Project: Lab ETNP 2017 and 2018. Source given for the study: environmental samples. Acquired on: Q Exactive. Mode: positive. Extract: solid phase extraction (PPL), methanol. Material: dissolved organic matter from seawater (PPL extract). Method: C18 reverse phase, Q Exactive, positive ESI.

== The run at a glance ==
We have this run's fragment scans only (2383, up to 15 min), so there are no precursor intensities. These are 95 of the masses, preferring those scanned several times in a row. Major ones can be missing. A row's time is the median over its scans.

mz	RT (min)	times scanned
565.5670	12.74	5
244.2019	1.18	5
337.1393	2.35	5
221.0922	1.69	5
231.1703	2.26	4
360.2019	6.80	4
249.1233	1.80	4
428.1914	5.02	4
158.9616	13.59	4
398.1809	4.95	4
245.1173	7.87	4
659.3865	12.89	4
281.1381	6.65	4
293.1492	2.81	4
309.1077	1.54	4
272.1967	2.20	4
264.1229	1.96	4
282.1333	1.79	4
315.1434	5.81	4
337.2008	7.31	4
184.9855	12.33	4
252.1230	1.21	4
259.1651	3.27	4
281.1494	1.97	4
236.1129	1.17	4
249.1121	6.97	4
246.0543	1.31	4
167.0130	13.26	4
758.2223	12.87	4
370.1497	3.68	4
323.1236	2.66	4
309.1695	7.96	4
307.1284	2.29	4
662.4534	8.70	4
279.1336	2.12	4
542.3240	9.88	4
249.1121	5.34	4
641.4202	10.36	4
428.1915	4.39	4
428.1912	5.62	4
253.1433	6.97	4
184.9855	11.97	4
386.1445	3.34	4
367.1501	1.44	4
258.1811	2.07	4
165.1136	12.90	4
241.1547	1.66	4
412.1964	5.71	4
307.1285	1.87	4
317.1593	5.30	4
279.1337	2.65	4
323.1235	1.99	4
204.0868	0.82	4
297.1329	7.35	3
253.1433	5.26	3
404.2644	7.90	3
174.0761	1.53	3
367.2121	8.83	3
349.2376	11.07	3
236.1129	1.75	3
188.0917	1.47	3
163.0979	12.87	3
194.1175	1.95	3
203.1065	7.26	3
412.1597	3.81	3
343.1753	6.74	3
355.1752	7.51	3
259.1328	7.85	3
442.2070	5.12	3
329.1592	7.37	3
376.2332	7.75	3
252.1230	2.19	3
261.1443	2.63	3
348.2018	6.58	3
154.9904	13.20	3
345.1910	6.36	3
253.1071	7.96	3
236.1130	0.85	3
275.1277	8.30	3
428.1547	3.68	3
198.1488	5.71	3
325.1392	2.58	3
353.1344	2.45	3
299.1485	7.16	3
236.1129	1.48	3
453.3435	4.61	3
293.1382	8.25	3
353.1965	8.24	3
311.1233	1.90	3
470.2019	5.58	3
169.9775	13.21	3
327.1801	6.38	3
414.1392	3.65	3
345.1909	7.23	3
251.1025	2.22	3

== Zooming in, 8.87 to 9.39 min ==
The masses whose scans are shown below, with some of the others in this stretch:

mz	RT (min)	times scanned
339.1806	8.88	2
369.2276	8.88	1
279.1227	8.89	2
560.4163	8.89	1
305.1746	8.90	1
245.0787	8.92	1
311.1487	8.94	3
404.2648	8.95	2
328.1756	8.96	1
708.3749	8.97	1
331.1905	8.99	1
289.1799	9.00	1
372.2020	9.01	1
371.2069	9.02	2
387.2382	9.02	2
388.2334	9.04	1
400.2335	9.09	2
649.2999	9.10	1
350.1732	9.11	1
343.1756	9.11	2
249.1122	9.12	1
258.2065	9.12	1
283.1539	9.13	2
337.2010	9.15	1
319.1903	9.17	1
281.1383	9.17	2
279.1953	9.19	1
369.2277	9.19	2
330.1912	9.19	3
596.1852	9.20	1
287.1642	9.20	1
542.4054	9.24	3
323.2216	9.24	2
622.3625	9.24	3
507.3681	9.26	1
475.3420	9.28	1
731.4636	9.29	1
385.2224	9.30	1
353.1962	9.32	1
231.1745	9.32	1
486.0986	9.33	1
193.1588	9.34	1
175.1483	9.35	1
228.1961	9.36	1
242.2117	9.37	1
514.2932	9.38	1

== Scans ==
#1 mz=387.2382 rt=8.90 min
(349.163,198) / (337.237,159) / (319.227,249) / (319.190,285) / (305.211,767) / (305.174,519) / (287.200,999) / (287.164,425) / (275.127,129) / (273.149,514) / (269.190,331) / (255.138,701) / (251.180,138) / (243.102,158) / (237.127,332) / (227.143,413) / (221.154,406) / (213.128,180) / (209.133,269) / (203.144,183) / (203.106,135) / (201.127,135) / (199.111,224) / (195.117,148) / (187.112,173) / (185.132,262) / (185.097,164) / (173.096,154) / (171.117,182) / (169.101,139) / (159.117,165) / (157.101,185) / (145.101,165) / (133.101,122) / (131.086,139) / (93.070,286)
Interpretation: Tentative composition C20H35O7+.
Assigned peaks: 93.070 C7H9+; 131.086 C10H11+; 133.101 C10H13+; 145.101 C11H13+; 157.101 C12H13+; 159.117 C12H15+; 169.101 C13H13+; 171.117 C13H15+; 173.096 C12H13O+; 185.097 C13H13O+; 185.132 C14H17+; 187.112 C13H15O+; 195.117 C15H15+; 199.111 C14H15O+; 201.127 C14H17O+; 203.106 C13H15O2+; 203.144 C14H19O+; 209.133 C16H17+; 221.154 C14H21O2+; 251.180 C19H23+; 255.138 C17H19O2+; 269.190 C19H25O+; 273.149 C17H21O3+; 287.164 C18H23O3+; 287.200 C19H27O2+; 305.174 C18H25O4+; 305.211 C19H29O3+; 319.190 C19H27O4+

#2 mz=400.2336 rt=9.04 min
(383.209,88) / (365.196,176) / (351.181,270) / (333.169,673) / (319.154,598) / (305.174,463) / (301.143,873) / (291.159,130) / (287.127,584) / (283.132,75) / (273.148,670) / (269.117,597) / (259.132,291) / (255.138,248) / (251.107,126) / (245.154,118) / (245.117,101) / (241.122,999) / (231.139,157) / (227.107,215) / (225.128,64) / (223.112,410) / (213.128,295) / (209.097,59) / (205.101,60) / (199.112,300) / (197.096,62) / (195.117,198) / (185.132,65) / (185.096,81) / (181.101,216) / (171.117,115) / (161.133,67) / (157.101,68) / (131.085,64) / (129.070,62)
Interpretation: Likely formula C20H30O7 ([M+NH4]+, ion C20H34NO7+).
Assigned peaks: 129.070 C10H9+; 131.085 C10H11+; 157.101 C12H13+; 161.133 C12H17+; 171.117 C13H15+; 181.101 C14H13+; 185.096 C13H13O+; 185.132 C14H17+; 195.117 C15H15+; 197.096 C14H13O+; 199.112 C14H15O+; 205.101 C16H13+; 209.097 C15H13O+; 213.128 C15H17O+; 255.138 C17H19O2+; 269.117 C17H17O3+; 273.148 C17H21O3+; 283.132 C18H19O3+; 287.127 C17H19O4+; 291.159 C17H23O4+; 301.143 C18H21O4+; 305.174 C18H25O4+; 319.154 C18H23O5+; 333.169 C19H25O5+; 351.181 C19H27O6+; 365.196 C20H29O6+ (loss of H2O + NH3)

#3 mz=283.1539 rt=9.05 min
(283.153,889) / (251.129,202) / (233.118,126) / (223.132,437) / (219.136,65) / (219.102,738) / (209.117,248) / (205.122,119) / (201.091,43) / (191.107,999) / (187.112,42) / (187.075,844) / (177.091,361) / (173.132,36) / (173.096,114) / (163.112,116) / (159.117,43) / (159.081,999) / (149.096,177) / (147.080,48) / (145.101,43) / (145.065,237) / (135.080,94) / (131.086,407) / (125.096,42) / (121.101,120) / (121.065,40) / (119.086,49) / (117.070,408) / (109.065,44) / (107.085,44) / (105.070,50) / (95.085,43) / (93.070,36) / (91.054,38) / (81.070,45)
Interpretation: Composition C15H23O5+; not identified further.
Assigned peaks: 81.070 C6H9+; 95.085 C7H11+; 105.070 C8H9+; 107.085 C8H11+; 109.065 C7H9O+; 117.070 C9H9+; 119.086 C9H11+; 121.065 C8H9O+; 121.101 C9H13+; 125.096 C8H13O+; 131.086 C10H11+; 135.080 C9H11O+; 145.065 C10H9O+; 145.101 C11H13+; 147.080 C10H11O+; 149.096 C10H13O+; 159.117 C12H15+; 163.112 C11H15O+; 173.096 C12H13O+; 177.091 C11H13O2+; 187.075 C12H11O2+; 187.112 C13H15O+; 191.107 C12H15O2+ (loss of C3H8O3); 201.091 C13H13O2+; 205.122 C13H17O2+ (loss of C2H6O3); 209.117 C12H17O3+ (loss of C3H6O2); 219.102 C13H15O3+; 223.132 C13H19O3+ (loss of C2H4O2); 233.118 C14H17O3+; 283.153 C15H23O5+ (precursor)

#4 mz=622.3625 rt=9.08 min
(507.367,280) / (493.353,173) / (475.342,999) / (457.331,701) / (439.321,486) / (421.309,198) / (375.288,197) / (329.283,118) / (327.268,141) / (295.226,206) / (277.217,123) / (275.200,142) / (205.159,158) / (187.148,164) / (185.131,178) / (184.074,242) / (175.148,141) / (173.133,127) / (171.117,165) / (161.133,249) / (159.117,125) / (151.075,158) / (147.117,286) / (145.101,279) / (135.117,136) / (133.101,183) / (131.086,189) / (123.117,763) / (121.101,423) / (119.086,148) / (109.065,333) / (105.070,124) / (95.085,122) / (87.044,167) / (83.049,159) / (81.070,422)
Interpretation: Likely formula C30H52O10S ([M+NH4]+, ion C30H56NO10S+).
Assigned peaks: 81.070 C6H9+; 83.049 C5H7O+; 87.044 C4H7O2+; 95.085 C7H11+; 105.070 C8H9+; 109.065 C7H9O+; 119.086 C9H11+; 121.101 C9H13+; 123.117 C9H15+; 131.086 C10H11+; 133.101 C10H13+; 135.117 C10H15+; 145.101 C11H13+; 147.117 C11H15+; 151.075 C9H11O2+; 159.117 C12H15+; 161.133 C12H17+; 171.117 C13H15+; 173.133 C13H17+; 175.148 C13H19+; 185.131 C14H17+; 187.148 C14H19+; 205.159 C14H21O+; 275.200 C18H27O2+; 277.217 C18H29O2+; 295.226 C18H31O3+; 327.268 C23H35O+; 329.283 C23H37O+; 421.309 C29H41O2+; 439.321 C29H43O3+; 457.331 C29H45O4+; 475.342 C29H47O5+; 493.353 C29H49O6+

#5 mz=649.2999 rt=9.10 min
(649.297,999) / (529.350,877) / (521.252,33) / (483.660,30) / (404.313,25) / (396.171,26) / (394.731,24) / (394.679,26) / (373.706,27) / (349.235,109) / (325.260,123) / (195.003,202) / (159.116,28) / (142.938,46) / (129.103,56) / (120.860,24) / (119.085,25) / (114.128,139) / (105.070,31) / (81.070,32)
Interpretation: Low-mass fragments fit 129.103 C6H13N2O+, 114.128 C7H16N+.

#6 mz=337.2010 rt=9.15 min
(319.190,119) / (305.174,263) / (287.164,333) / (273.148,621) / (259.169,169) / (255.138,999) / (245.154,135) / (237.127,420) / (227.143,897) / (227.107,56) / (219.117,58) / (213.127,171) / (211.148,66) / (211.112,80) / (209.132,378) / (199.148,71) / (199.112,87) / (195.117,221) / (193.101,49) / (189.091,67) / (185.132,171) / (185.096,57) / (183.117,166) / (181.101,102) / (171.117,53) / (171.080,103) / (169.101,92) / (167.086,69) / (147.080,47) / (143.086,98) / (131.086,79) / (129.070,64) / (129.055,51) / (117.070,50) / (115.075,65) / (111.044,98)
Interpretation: Composition C19H29O5+; not identified further.
Assigned peaks: 111.044 C6H7O2+; 115.075 C6H11O2+; 117.070 C9H9+; 129.055 C6H9O3+; 129.070 C10H9+; 131.086 C10H11+; 143.086 C11H11+; 147.080 C10H11O+; 167.086 C13H11+; 169.101 C13H13+; 171.080 C12H11O+; 171.117 C13H15+; 181.101 C14H13+; 183.117 C14H15+; 185.096 C13H13O+; 185.132 C14H17+; 189.091 C12H13O2+; 199.148 C15H19+; 209.132 C16H17+; 211.148 C16H19+; 219.117 C17H15+; 227.143 C16H19O+; 237.127 C17H17O+; 245.154 C16H21O2+ (loss of C3H8O3); 255.138 C17H19O2+; 259.169 C17H23O2+ (loss of C2H6O3); 273.148 C17H21O3+; 287.164 C18H23O3+; 305.174 C18H25O4+ (loss of CH4O); 319.190 C19H27O4+ (loss of H2O)

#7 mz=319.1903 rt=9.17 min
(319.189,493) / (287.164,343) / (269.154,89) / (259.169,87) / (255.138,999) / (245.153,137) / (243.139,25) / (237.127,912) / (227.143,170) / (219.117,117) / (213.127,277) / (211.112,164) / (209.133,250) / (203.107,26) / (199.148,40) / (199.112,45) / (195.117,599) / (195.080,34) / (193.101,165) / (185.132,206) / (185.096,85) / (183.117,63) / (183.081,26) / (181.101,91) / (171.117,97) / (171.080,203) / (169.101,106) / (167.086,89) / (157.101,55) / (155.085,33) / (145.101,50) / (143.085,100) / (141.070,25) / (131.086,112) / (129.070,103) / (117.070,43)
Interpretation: Composition C19H27O4+; not identified further.
Assigned peaks: 117.070 C9H9+; 129.070 C10H9+; 131.086 C10H11+; 143.085 C11H11+; 145.101 C11H13+; 157.101 C12H13+; 167.086 C13H11+; 169.101 C13H13+; 171.080 C12H11O+; 171.117 C13H15+; 183.117 C14H15+; 185.096 C13H13O+; 185.132 C14H17+; 199.112 C14H15O+; 199.148 C15H19+; 209.133 C16H17+; 213.127 C15H17O+; 219.117 C17H15+; 227.143 C16H19O+ (loss of C3H8O3); 237.127 C17H17O+; 245.153 C16H21O2+ (loss of C3H6O2); 255.138 C17H19O2+; 259.169 C17H23O2+ (loss of C2H4O2); 269.154 C18H21O2+; 287.164 C18H23O3+ (loss of CH4O); 319.189 C19H27O4+ (precursor)

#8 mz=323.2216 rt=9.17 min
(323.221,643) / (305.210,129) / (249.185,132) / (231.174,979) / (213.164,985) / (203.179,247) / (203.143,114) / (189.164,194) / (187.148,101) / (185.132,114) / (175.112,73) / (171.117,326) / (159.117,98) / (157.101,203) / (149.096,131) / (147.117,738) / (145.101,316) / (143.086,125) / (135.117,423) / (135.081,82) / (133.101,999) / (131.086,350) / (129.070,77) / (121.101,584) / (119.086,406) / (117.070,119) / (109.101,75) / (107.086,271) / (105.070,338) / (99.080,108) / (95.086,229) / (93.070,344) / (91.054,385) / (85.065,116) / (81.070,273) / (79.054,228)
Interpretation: Composition C19H31O4+; not identified further.
Assigned peaks: 79.054 C6H7+; 81.070 C6H9+; 85.065 C5H9O+; 91.054 C7H7+; 93.070 C7H9+; 95.086 C7H11+; 99.080 C6H11O+; 105.070 C8H9+; 107.086 C8H11+; 109.101 C8H13+; 117.070 C9H9+; 119.086 C9H11+; 121.101 C9H13+; 129.070 C10H9+; 131.086 C10H11+; 133.101 C10H13+; 135.081 C9H11O+; 135.117 C10H15+; 143.086 C11H11+; 145.101 C11H13+; 147.117 C11H15+; 149.096 C10H13O+; 157.101 C12H13+; 159.117 C12H15+; 171.117 C13H15+; 175.112 C12H15O+; 187.148 C14H19+; 189.164 C14H21+; 203.143 C14H19O+; 203.179 C15H23+; 213.164 C16H21+; 231.174 C16H23O+ (loss of C3H8O3); 249.185 C16H25O2+ (loss of C3H6O2); 305.210 C19H29O3+ (loss of H2O); 323.221 C19H31O4+ (precursor)

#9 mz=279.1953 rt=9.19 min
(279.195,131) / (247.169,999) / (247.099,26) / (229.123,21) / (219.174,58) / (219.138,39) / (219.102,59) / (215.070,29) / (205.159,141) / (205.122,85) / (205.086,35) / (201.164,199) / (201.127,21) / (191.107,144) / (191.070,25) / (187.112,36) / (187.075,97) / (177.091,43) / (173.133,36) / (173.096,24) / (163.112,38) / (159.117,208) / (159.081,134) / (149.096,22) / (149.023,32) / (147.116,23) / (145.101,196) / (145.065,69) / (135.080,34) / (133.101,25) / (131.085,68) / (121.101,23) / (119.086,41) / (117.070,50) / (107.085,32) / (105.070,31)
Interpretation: Composition C17H27O3+; not identified further.
Assigned peaks: 117.070 C9H9+; 119.086 C9H11+; 131.085 C10H11+; 145.065 C10H9O+; 145.101 C11H13+; 159.117 C12H15+; 177.091 C11H13O2+; 191.107 C12H15O2+ (loss of C5H12O); 201.164 C15H21+ (loss of C2H6O3); 205.122 C13H17O2+ (loss of C4H10O); 205.159 C14H21O+ (loss of C3H6O2); 219.174 C15H23O+ (loss of C2H4O2); 247.169 C16H23O2+ (loss of CH4O); 279.195 C17H27O3+ (precursor)

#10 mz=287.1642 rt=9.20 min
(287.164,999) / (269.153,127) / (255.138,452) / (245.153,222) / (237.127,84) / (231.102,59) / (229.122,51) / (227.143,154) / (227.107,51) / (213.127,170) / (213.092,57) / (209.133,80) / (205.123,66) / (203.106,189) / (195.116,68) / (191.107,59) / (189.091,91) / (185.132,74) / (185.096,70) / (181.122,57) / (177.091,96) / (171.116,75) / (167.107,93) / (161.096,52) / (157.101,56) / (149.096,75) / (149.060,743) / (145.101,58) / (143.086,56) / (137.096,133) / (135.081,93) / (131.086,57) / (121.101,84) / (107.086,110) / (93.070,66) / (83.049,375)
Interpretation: Composition C18H23O3+; not identified further.
Assigned peaks: 83.049 C5H7O+; 93.070 C7H9+; 107.086 C8H11+; 121.101 C9H13+; 131.086 C10H11+; 135.081 C9H11O+; 137.096 C9H13O+; 143.086 C11H11+; 145.101 C11H13+; 149.060 C9H9O2+; 149.096 C10H13O+; 157.101 C12H13+; 161.096 C11H13O+; 167.107 C10H15O2+; 171.116 C13H15+; 177.091 C11H13O2+; 181.122 C11H17O2+; 185.096 C13H13O+; 185.132 C14H17+; 189.091 C12H13O2+ (loss of C6H10O); 191.107 C12H15O2+ (loss of C6H8O); 195.116 C15H15+ (loss of C3H8O3); 203.106 C13H15O2+ (loss of C5H8O); 205.123 C13H17O2+ (loss of C5H6O); 213.092 C14H13O2+ (loss of C4H10O); 213.127 C15H17O+ (loss of C3H6O2); 227.107 C15H15O2+ (loss of C3H8O); 227.143 C16H19O+ (loss of C2H4O2); 229.122 C15H17O2+ (loss of C3H6O); 231.102 C14H15O3+ (loss of C4H8); 237.127 C17H17O+; 245.153 C16H21O2+ (loss of C2H2O); 255.138 C17H19O2+ (loss of CH4O); 269.153 C18H21O2+ (loss of H2O); 287.164 C18H23O3+ (precursor)

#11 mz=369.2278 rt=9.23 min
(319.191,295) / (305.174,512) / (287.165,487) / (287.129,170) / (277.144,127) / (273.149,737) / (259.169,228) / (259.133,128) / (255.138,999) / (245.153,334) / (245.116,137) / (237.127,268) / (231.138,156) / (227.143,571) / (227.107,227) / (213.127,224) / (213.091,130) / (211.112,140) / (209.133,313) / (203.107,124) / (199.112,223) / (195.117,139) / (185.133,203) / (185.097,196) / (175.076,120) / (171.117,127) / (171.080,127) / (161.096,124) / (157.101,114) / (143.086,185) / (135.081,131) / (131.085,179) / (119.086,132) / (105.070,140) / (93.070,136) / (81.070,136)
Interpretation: Likely formula C20H32O6 ([M+H]+, ion C20H33O6+).
Assigned peaks: 81.070 C6H9+; 93.070 C7H9+; 105.070 C8H9+; 119.086 C9H11+; 131.085 C10H11+; 135.081 C9H11O+; 143.086 C11H11+; 157.101 C12H13+; 161.096 C11H13O+; 171.080 C12H11O+; 171.117 C13H15+; 175.076 C11H11O2+; 185.097 C13H13O+; 185.133 C14H17+; 195.117 C15H15+; 199.112 C14H15O+; 237.127 C17H17O+; 255.138 C17H19O2+; 259.169 C17H23O2+; 273.149 C17H21O3+; 287.165 C18H23O3+; 305.174 C18H25O4+; 319.191 C19H27O4+

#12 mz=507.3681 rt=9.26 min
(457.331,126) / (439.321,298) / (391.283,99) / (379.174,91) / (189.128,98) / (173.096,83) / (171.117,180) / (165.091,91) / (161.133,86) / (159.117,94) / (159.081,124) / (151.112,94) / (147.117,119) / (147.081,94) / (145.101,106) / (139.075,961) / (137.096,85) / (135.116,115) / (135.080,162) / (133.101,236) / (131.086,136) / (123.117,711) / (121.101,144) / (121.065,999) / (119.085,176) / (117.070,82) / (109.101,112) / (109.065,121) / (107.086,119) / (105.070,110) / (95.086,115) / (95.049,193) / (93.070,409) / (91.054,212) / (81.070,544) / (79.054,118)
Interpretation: Composition C30H51O6+; not identified further.
Assigned peaks: 79.054 C6H7+; 81.070 C6H9+; 91.054 C7H7+; 93.070 C7H9+; 95.049 C6H7O+; 95.086 C7H11+; 105.070 C8H9+; 107.086 C8H11+; 109.065 C7H9O+; 109.101 C8H13+; 117.070 C9H9+; 119.085 C9H11+; 121.065 C8H9O+; 121.101 C9H13+; 123.117 C9H15+; 131.086 C10H11+; 133.101 C10H13+; 135.080 C9H11O+; 135.116 C10H15+; 137.096 C9H13O+; 139.075 C8H11O2+; 145.101 C11H13+; 147.081 C10H11O+; 147.117 C11H15+; 151.112 C10H15O+; 159.081 C11H11O+; 159.117 C12H15+; 161.133 C12H17+; 165.091 C10H13O2+; 171.117 C13H15+; 173.096 C12H13O+; 189.128 C13H17O+; 391.283 C24H39O4+; 439.321 C29H43O3+; 457.331 C29H45O4+

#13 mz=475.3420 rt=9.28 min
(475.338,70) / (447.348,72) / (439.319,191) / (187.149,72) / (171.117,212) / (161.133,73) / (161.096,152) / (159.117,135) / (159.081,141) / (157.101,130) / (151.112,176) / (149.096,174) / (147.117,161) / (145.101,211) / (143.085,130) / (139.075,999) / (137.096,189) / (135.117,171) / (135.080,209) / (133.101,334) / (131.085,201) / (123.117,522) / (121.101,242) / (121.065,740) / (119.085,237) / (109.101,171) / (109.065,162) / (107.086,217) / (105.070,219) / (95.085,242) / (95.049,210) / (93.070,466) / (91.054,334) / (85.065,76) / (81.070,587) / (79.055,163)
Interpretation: Tentative composition C29H47O5+.
Assigned peaks: 79.055 C6H7+; 81.070 C6H9+; 85.065 C5H9O+; 91.054 C7H7+; 93.070 C7H9+; 95.049 C6H7O+; 95.085 C7H11+; 105.070 C8H9+; 107.086 C8H11+; 109.065 C7H9O+; 109.101 C8H13+; 119.085 C9H11+; 121.065 C8H9O+; 121.101 C9H13+; 123.117 C9H15+; 131.085 C10H11+; 133.101 C10H13+; 135.080 C9H11O+; 135.117 C10H15+; 137.096 C9H13O+; 139.075 C8H11O2+; 143.085 C11H11+; 145.101 C11H13+; 147.117 C11H15+; 149.096 C10H13O+; 151.112 C10H15O+; 157.101 C12H13+; 159.081 C11H11O+; 159.117 C12H15+; 161.096 C11H13O+; 161.133 C12H17+; 171.117 C13H15+; 187.149 C14H19+; 439.319 C29H43O3+ (loss of 2 H2O); 447.348 C28H47O4+ (loss of CO); 475.338 C29H47O5+ (precursor)

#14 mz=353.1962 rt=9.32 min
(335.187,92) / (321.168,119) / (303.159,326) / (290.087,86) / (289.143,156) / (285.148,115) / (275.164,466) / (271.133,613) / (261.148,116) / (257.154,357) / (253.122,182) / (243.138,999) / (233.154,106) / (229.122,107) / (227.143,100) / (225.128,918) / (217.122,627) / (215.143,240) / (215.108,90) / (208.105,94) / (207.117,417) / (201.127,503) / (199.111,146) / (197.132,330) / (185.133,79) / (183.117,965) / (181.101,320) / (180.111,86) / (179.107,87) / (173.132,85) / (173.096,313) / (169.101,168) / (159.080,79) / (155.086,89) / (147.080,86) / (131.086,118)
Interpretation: Composition C19H29O6+; not identified further.
Assigned peaks: 131.086 C10H11+; 147.080 C10H11O+; 155.086 C12H11+; 159.080 C11H11O+; 169.101 C13H13+; 173.096 C12H13O+; 173.132 C13H17+; 179.107 C11H15O2+; 181.101 C14H13+; 183.117 C14H15+; 185.133 C14H17+; 201.127 C14H17O+; 207.117 C16H15+; 215.143 C15H19O+; 217.122 C14H17O2+; 225.128 C16H17O+; 227.143 C16H19O+; 233.154 C15H21O2+; 243.138 C16H19O2+; 253.122 C17H17O2+; 257.154 C17H21O2+; 261.148 C16H21O3+ (loss of C3H8O3); 271.133 C17H19O3+; 275.164 C17H23O3+ (loss of C2H6O3); 285.148 C18H21O3+; 289.143 C17H21O4+; 303.159 C18H23O4+; 321.168 C18H25O5+ (loss of CH4O)

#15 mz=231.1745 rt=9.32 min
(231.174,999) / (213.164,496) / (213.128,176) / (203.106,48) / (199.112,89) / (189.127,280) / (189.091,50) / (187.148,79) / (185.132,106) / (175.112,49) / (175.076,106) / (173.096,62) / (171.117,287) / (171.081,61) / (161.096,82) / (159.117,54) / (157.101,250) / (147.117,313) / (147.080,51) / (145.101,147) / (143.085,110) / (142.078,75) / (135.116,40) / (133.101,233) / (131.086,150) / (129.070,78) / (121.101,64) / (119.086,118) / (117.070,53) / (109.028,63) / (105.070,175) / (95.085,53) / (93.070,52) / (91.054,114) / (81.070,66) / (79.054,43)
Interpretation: Composition C16H23O+; not identified further.
Assigned peaks: 79.054 C6H7+; 81.070 C6H9+; 91.054 C7H7+; 93.070 C7H9+; 95.085 C7H11+; 105.070 C8H9+; 117.070 C9H9+; 119.086 C9H11+; 121.101 C9H13+; 129.070 C10H9+; 131.086 C10H11+; 133.101 C10H13+ (loss of C6H10O); 135.116 C10H15+ (loss of C6H8O); 142.078 C11H10+•; 143.085 C11H11+ (loss of C5H12O); 145.101 C11H13+ (loss of C5H10O); 147.080 C10H11O+ (loss of C6H12); 147.117 C11H15+ (loss of C5H8O); 157.101 C12H13+ (loss of C4H10O); 159.117 C12H15+ (loss of C4H8O); 161.096 C11H13O+ (loss of C5H10); 171.117 C13H15+ (loss of C3H8O); 173.096 C12H13O+ (loss of C4H10); 175.112 C12H15O+ (loss of C4H8); 185.132 C14H17+ (loss of C2H6O); 187.148 C14H19+ (loss of C2H4O); 189.127 C13H17O+ (loss of C3H6); 213.164 C16H21+ (loss of H2O); 231.174 C16H23O+ (precursor)

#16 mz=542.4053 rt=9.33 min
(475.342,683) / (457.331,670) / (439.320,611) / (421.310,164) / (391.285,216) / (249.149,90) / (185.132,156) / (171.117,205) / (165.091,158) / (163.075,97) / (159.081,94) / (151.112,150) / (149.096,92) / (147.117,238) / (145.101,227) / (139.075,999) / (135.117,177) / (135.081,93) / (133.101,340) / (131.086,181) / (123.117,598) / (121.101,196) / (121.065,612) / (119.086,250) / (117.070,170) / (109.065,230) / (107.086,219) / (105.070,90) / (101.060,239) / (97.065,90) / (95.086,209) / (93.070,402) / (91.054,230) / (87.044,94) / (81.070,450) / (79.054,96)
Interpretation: Likely formula C30H52O7 ([M+NH4]+, ion C30H56NO7+).
Assigned peaks: 79.054 C6H7+; 81.070 C6H9+; 87.044 C4H7O2+; 91.054 C7H7+; 93.070 C7H9+; 95.086 C7H11+; 97.065 C6H9O+; 101.060 C5H9O2+; 105.070 C8H9+; 107.086 C8H11+; 109.065 C7H9O+; 117.070 C9H9+; 119.086 C9H11+; 121.065 C8H9O+; 121.101 C9H13+; 123.117 C9H15+; 131.086 C10H11+; 133.101 C10H13+; 135.081 C9H11O+; 135.117 C10H15+; 139.075 C8H11O2+; 145.101 C11H13+; 147.117 C11H15+; 149.096 C10H13O+; 151.112 C10H15O+; 159.081 C11H11O+; 163.075 C10H11O2+; 165.091 C10H13O2+; 171.117 C13H15+; 185.132 C14H17+; 439.320 C29H43O3+; 457.331 C29H45O4+; 475.342 C29H47O5+

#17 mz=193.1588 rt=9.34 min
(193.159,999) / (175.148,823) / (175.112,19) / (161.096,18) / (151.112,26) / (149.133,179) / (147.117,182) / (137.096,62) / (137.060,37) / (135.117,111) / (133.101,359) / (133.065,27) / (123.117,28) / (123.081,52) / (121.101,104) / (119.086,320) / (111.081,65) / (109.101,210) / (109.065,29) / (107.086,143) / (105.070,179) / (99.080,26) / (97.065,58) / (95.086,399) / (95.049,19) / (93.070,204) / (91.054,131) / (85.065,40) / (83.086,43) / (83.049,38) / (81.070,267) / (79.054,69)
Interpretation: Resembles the [M+H-2H2O]+ spectrum of 12-Hydroxy lauric acid (O=C(O)CCCCCCCCCCCO, m/z 181.1587); the precursor differs by +C. Ion formula C13H21O+. The formula is firmer than the structure.
Assigned peaks: 79.054 C6H7+; 81.070 C6H9+; 83.049 C5H7O+; 83.086 C6H11+; 85.065 C5H9O+; 91.054 C7H7+; 93.070 C7H9+; 95.049 C6H7O+ (loss of C7H14); 95.086 C7H11+ (loss of C6H10O); 97.065 C6H9O+ (loss of C7H12); 99.080 C6H11O+ (loss of C7H10); 105.070 C8H9+ (loss of C5H12O); 107.086 C8H11+ (loss of C5H10O); 109.065 C7H9O+ (loss of C6H12); 109.101 C8H13+ (loss of C5H8O); 111.081 C7H11O+ (loss of C6H10); 119.086 C9H11+ (loss of C4H10O); 121.101 C9H13+ (loss of C4H8O); 123.081 C8H11O+ (loss of C5H10); 123.117 C9H15+ (loss of C4H6O); 133.101 C10H13+ (loss of C3H8O); 135.117 C10H15+ (loss of C3H6O); 137.096 C9H13O+ (loss of C4H8); 147.117 C11H15+ (loss of C2H6O); 149.133 C11H17+ (loss of C2H4O); 151.112 C10H15O+ (loss of C3H6); 175.148 C13H19+ (loss of H2O); 193.159 C13H21O+ (precursor)

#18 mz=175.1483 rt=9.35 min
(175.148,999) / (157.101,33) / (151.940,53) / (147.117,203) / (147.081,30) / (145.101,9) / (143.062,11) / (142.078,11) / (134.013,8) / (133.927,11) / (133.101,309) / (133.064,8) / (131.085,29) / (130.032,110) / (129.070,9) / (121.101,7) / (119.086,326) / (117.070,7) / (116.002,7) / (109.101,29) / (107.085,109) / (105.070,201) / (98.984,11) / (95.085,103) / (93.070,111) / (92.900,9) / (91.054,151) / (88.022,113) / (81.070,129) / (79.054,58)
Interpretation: Composition C13H19+; not identified further. May be an in-source fragment.
Assigned peaks: 79.054 C6H7+ (loss of C7H12); 81.070 C6H9+ (loss of C7H10); 91.054 C7H7+ (loss of C6H12); 93.070 C7H9+ (loss of C6H10); 95.085 C7H11+ (loss of C6H8); 105.070 C8H9+ (loss of C5H10); 107.085 C8H11+ (loss of C5H8); 109.101 C8H13+ (loss of C5H6); 119.086 C9H11+ (loss of C4H8); 131.085 C10H11+ (loss of C3H8); 133.101 C10H13+ (loss of C3H6); 147.117 C11H15+ (loss of C2H4); 175.148 C13H19+ (precursor)

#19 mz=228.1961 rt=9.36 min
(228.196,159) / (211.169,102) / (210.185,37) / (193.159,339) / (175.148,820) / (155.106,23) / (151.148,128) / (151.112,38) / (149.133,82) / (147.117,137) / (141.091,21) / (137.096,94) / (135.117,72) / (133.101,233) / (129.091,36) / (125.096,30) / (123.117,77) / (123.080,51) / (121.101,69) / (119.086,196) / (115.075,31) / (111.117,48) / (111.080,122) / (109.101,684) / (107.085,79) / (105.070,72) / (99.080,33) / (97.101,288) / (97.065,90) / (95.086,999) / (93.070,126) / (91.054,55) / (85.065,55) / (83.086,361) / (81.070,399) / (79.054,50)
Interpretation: Composition C13H26NO2+; not identified further.
Assigned peaks: 79.054 C6H7+; 81.070 C6H9+; 83.086 C6H11+; 85.065 C5H9O+; 91.054 C7H7+; 93.070 C7H9+; 95.086 C7H11+; 97.065 C6H9O+; 97.101 C7H13+; 105.070 C8H9+; 107.085 C8H11+; 109.101 C8H13+; 111.080 C7H11O+; 111.117 C8H15+; 119.086 C9H11+; 121.101 C9H13+; 123.080 C8H11O+; 123.117 C9H15+; 133.101 C10H13+; 135.117 C10H15+; 147.117 C11H15+; 149.133 C11H17+; 151.148 C11H19+ (loss of C2H7NO2); 175.148 C13H19+ (loss of 2 H2O + NH3); 193.159 C13H21O+ (loss of H2O + NH3); 211.169 C13H23O2+ (loss of NH3); 228.196 C13H26NO2+ (precursor)

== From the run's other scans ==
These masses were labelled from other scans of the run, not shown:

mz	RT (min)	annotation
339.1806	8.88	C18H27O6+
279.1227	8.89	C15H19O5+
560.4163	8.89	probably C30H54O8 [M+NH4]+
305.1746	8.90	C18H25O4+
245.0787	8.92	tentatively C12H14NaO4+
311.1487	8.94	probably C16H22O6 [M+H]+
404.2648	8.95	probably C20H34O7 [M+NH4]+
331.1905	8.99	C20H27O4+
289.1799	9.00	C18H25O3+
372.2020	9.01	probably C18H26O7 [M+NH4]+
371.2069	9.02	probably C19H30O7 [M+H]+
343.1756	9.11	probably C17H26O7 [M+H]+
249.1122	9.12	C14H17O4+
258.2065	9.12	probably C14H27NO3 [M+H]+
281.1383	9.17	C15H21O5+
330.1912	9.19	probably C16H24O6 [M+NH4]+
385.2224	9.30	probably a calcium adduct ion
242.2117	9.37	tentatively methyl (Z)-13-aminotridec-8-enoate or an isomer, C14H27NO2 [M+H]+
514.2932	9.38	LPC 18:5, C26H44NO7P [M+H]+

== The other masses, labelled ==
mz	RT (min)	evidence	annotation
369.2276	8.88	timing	probably [M+H-H2O]+ of the molecule that gives 404.2648 (C20H34O7)
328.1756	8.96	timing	probably [M+NH4]+ of the molecule that gives 311.1487 (C16H22O6)
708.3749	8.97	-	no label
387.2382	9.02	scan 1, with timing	probably [M+H]+ of the molecule that gives 404.2648 (C20H34O7)
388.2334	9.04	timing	probably [M+NH4]+ of the molecule that gives 371.2069 (C19H30O7)
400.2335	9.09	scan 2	probably C20H30O7 [M+NH4]+
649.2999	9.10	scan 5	no label
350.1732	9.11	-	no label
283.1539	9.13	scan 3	C15H23O5+
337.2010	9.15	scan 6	C19H29O5+
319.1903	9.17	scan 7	C19H27O4+
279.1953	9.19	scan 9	C17H27O3+
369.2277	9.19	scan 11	probably C20H32O6 [M+H]+
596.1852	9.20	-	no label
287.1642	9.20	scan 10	C18H23O3+
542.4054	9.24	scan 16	probably C30H52O7 [M+NH4]+
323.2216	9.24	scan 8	C19H31O4+
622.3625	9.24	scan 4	probably C30H52O10S [M+NH4]+
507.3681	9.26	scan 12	C30H51O6+
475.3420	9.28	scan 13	tentatively C29H47O5+
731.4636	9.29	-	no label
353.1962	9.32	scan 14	C19H29O6+
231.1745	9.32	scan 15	C16H23O+
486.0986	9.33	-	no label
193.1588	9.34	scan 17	C13H21O+
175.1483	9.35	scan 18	C13H19+
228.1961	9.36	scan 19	C13H26NO2+

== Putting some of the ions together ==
- At 8.94 min, 2 masses probably come from one molecule, C16H22O6: 311.1487 [M+H]+ and 328.1756 [M+NH4]+.
- At 8.95 min, 3 masses probably come from one molecule, C20H34O7: 404.2648 [M+NH4]+, 387.2382 [M+H]+ and 369.2276 [M+H-H2O]+.
- At 9.02 min, 2 masses probably come from one molecule, C19H30O7: 371.2069 [M+H]+ and 388.2334 [M+NH4]+.